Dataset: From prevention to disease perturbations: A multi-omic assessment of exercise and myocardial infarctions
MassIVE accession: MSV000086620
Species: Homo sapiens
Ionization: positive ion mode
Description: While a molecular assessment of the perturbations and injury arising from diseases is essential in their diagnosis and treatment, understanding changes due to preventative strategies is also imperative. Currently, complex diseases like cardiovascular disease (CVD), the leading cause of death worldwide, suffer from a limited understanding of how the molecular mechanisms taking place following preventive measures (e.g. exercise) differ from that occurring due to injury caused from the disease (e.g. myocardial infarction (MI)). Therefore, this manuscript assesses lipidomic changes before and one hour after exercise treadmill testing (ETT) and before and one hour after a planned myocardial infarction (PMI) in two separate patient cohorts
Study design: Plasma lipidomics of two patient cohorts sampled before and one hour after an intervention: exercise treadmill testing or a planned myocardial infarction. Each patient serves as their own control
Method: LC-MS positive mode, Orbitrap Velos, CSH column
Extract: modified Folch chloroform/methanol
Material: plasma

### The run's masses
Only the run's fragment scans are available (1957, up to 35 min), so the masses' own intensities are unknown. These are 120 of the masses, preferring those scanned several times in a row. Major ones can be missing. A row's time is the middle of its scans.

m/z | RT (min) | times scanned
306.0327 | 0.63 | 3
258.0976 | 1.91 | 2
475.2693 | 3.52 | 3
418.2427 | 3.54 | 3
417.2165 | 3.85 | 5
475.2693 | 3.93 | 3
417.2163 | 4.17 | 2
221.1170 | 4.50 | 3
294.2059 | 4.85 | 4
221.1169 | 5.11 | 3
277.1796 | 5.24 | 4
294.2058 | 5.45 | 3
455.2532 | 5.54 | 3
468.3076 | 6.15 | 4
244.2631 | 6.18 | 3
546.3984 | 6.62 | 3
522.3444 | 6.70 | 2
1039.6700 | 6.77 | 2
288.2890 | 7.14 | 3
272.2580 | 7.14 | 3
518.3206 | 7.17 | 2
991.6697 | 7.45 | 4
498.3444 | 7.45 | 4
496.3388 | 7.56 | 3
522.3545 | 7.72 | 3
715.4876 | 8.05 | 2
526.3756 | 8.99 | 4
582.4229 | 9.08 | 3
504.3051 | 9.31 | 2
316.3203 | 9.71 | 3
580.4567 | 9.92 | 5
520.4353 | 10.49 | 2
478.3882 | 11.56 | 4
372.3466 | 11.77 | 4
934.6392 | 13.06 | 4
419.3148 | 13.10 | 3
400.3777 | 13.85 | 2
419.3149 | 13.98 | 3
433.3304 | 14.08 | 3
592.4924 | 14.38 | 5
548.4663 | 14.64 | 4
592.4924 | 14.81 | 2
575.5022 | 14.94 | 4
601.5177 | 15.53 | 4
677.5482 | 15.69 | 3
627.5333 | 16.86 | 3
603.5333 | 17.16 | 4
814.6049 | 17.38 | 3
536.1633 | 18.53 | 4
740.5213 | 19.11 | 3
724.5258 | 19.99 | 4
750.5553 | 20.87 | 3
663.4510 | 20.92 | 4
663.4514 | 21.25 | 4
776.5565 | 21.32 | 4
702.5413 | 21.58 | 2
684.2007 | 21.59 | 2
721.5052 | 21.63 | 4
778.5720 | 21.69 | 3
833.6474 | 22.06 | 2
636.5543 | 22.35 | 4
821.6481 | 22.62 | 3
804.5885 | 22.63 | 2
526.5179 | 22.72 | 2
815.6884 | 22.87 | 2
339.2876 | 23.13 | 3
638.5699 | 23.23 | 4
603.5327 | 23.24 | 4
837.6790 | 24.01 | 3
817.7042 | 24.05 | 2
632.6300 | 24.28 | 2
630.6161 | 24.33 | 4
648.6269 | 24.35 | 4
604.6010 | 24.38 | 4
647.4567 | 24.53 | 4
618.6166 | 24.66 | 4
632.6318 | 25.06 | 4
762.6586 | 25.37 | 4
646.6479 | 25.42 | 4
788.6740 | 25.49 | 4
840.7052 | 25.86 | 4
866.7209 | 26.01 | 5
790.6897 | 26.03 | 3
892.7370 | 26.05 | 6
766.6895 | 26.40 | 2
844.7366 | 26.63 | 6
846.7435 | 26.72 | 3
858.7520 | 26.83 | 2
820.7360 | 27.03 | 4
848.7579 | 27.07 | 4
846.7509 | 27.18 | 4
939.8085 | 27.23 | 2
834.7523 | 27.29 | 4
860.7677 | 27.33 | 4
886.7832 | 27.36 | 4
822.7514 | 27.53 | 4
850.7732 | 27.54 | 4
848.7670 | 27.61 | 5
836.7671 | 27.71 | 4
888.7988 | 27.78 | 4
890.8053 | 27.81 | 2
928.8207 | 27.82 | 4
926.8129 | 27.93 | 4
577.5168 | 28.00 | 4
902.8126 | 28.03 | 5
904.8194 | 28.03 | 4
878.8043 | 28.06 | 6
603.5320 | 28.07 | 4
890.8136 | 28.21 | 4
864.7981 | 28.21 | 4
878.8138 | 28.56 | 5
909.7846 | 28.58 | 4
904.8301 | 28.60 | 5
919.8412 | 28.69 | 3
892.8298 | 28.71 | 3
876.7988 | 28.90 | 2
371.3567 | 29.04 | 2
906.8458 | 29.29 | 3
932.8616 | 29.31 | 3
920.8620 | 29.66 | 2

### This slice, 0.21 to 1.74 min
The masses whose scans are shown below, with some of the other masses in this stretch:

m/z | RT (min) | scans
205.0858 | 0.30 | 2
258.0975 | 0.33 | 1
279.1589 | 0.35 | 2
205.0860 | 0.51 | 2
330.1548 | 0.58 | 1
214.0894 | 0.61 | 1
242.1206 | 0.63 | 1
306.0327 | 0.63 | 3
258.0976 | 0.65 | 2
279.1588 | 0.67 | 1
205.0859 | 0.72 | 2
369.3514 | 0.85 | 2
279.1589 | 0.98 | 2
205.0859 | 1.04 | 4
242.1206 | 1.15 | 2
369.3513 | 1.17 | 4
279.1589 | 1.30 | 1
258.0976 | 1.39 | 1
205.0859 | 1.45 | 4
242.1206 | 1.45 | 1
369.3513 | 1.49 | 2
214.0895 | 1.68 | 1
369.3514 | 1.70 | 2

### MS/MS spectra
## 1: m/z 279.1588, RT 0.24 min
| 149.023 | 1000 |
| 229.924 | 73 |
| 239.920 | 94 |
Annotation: Ion C16H23O4+, likely [M+H]+ of C16H22O4; structure open. Estimated probability 0.92. Class: Benzene and substituted derivatives.
Assigned peaks:
m/z 149.023 C8H5O3+ loss of C8H18O

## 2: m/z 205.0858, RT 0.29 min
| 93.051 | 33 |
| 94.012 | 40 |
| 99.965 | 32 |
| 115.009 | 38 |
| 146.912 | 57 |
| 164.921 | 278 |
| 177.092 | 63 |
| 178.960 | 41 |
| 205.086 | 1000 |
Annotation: Ion formula probably C12H13O3+.

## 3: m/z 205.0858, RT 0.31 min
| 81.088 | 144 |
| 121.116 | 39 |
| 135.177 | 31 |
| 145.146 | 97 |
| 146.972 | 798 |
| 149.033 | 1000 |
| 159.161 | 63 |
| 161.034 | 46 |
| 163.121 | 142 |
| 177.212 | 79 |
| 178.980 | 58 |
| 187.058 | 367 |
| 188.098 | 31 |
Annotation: Ion formula probably C12H13O3+. This scan alone may not settle the call. Much of the strong signal is not assigned to this ion.

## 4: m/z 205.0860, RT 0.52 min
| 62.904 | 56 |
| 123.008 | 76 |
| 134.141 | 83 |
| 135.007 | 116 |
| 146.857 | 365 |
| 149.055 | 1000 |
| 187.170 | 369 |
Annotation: Ion formula probably C12H13O3+. This scan alone may not settle the call. Much of the strong signal is not assigned to this ion.

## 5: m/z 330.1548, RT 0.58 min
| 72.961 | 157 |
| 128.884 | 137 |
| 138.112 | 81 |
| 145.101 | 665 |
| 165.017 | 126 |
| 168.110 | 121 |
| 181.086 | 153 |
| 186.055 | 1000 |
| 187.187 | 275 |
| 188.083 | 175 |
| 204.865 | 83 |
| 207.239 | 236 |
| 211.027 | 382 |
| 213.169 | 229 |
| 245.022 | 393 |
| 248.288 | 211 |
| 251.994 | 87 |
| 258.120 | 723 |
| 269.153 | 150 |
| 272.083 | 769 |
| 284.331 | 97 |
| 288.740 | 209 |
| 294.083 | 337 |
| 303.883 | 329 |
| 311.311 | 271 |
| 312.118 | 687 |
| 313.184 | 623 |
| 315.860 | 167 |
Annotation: Ion formula probably C16H20N5O3+. This scan alone may not settle the call. Much of the strong signal is not assigned to this ion.

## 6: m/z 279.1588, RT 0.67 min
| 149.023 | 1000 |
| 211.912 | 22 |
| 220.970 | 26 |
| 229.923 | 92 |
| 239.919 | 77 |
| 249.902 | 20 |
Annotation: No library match. Formula candidates: C16H23O4+ 0.11.

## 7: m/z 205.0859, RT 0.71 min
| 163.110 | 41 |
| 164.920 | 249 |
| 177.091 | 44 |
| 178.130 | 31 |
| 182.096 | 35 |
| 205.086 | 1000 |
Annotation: Ion formula probably C12H13O3+. This scan alone may not settle the call.

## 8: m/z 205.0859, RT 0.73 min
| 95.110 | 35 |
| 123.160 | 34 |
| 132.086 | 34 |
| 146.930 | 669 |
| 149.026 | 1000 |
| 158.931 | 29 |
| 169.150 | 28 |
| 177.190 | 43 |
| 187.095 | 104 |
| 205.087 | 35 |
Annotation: Ion formula probably C12H13O3+. This scan alone may not settle the call. Much of the strong signal is not assigned to this ion.

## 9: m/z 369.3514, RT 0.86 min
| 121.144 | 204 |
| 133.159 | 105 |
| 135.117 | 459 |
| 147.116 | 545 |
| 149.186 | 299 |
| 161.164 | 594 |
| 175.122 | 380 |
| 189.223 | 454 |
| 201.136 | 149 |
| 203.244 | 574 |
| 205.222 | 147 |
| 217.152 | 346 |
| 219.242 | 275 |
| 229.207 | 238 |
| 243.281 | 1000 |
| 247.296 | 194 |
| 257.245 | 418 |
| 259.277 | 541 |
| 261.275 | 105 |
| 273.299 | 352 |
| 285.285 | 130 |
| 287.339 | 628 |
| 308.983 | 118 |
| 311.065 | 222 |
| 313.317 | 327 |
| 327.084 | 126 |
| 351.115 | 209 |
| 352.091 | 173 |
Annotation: Ion formula probably C27H45+. This scan alone may not settle the call. Much of the strong signal is not assigned to this ion.

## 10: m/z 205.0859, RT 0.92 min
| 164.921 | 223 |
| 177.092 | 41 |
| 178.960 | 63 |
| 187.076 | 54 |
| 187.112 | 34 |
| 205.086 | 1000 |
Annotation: Likely inorganic or metal-containing ion. Estimated probability 0.80.

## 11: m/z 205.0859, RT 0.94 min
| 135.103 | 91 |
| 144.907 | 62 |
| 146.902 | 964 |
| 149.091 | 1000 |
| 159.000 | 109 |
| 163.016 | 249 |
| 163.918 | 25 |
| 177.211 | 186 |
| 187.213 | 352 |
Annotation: Ion formula probably C12H13O3+. This scan alone may not settle the call. Much of the strong signal is not assigned to this ion.

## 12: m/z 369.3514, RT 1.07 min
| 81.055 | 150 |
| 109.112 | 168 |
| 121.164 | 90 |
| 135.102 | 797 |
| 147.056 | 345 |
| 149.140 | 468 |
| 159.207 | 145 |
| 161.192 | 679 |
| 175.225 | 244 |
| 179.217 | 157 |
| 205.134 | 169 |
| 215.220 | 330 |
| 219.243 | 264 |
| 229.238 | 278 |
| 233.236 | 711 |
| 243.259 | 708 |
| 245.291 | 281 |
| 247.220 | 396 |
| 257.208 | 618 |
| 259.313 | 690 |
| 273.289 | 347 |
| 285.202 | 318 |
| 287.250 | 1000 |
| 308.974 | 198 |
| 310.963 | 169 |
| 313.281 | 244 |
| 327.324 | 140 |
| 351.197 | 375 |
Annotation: The ion is C27H45+. This scan alone may not settle the call. Much of the strong signal is not assigned to this ion.

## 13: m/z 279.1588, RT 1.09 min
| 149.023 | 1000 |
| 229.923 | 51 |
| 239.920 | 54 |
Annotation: Ion C16H23O4+, likely [M+H]+ of C16H22O4; structure open. Estimated probability 0.92. Class: Benzene and substituted derivatives.
Assigned peaks:
m/z 149.023 C8H5O3+ loss of C8H18O

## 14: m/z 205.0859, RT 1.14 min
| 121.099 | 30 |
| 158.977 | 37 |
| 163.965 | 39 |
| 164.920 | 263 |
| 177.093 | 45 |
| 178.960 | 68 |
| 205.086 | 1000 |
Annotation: Ion formula probably C12H13O3+. This scan alone may not settle the call.

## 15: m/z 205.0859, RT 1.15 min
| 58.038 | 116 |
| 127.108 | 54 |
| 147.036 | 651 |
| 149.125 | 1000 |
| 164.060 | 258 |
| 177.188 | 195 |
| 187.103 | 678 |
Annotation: Ion formula probably C12H13O3+. This scan alone may not settle the call. Much of the strong signal is not assigned to this ion.

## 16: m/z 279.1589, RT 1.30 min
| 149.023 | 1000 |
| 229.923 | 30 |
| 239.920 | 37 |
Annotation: Ion C16H23O4+, likely [M+H]+ of C16H22O4; structure open. Estimated probability 0.92. Class: Benzene and substituted derivatives.
Assigned peaks:
m/z 149.023 C8H5O3+ loss of C8H18O

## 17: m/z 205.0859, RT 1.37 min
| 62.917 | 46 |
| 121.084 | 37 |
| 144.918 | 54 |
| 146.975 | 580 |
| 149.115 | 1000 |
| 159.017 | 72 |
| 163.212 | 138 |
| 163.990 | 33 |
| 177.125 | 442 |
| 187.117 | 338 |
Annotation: Ion formula probably C12H13O3+. This scan alone may not settle the call. Much of the strong signal is not assigned to this ion.

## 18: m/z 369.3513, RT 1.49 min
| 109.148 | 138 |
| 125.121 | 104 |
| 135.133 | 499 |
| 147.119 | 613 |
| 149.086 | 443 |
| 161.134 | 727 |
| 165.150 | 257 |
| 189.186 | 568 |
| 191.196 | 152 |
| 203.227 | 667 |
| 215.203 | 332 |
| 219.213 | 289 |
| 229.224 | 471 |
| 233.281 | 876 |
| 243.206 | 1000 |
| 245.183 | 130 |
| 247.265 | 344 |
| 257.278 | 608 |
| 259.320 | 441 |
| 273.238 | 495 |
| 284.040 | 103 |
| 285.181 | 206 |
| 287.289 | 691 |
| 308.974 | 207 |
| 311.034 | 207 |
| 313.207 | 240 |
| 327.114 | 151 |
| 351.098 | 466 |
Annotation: The ion is C27H45+. This scan alone may not settle the call. Much of the strong signal is not assigned to this ion.

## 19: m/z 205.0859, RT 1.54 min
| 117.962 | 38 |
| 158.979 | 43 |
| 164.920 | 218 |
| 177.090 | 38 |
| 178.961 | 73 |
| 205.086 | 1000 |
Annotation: Ion formula probably C12H13O3+. This scan alone may not settle the call.

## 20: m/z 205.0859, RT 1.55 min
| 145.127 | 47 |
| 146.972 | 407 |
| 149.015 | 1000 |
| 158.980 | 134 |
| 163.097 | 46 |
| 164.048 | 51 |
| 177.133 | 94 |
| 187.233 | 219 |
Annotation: Ion formula probably C12H13O3+. This scan alone may not settle the call. Much of the strong signal is not assigned to this ion.

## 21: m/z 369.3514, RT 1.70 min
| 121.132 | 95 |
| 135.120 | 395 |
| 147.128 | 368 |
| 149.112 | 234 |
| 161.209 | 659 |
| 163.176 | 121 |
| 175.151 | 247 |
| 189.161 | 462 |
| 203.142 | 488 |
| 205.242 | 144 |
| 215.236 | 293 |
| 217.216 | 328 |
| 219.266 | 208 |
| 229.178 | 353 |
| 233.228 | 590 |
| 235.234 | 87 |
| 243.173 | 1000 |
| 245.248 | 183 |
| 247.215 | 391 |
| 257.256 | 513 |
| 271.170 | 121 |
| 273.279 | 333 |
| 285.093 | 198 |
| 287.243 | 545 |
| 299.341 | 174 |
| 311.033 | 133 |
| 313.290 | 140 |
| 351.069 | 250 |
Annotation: The ion is C27H45+. This scan alone may not settle the call. Much of the strong signal is not assigned to this ion.

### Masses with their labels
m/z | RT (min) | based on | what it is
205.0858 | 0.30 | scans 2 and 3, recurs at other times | tentatively C12H13O3+ (perhaps background, or a peak's tail)
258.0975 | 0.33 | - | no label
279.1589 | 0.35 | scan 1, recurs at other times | probably C16H22O4 [M+H]+ (perhaps background, or a peak's tail)
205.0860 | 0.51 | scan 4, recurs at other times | tentatively C12H13O3+ (the spectrum may be mixed) (perhaps background, or a peak's tail)
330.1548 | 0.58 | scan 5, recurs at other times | tentatively C16H20N5O3+ (the spectrum may be mixed) (perhaps background, or a peak's tail)
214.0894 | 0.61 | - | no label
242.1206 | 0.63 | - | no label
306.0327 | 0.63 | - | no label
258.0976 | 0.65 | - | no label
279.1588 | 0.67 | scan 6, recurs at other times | no label (perhaps background, or a peak's tail)
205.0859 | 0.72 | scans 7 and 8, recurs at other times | tentatively C12H13O3+ (perhaps background, or a peak's tail)
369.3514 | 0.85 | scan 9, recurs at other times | tentatively C27H45+ (the spectrum may be mixed) (perhaps background, or a peak's tail)
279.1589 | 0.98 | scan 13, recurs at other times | probably C16H22O4 [M+H]+ (perhaps background, or a peak's tail)
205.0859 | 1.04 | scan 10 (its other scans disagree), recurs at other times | probably an inorganic or metal-containing ion (perhaps background, or a peak's tail)
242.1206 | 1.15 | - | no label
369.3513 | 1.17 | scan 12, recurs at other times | probably C27H45+ (the spectrum may be mixed) (perhaps background, or a peak's tail)
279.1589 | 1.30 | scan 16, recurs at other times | probably C16H22O4 [M+H]+ (perhaps background, or a peak's tail)
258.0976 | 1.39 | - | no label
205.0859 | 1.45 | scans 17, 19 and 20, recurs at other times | tentatively C12H13O3+ (the spectrum may be mixed) (perhaps background, or a peak's tail)
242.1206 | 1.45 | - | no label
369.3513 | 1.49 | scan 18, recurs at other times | probably C27H45+ (the spectrum may be mixed) (perhaps background, or a peak's tail)
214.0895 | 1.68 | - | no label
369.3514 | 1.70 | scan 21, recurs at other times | probably C27H45+ (the spectrum may be mixed) (perhaps background, or a peak's tail)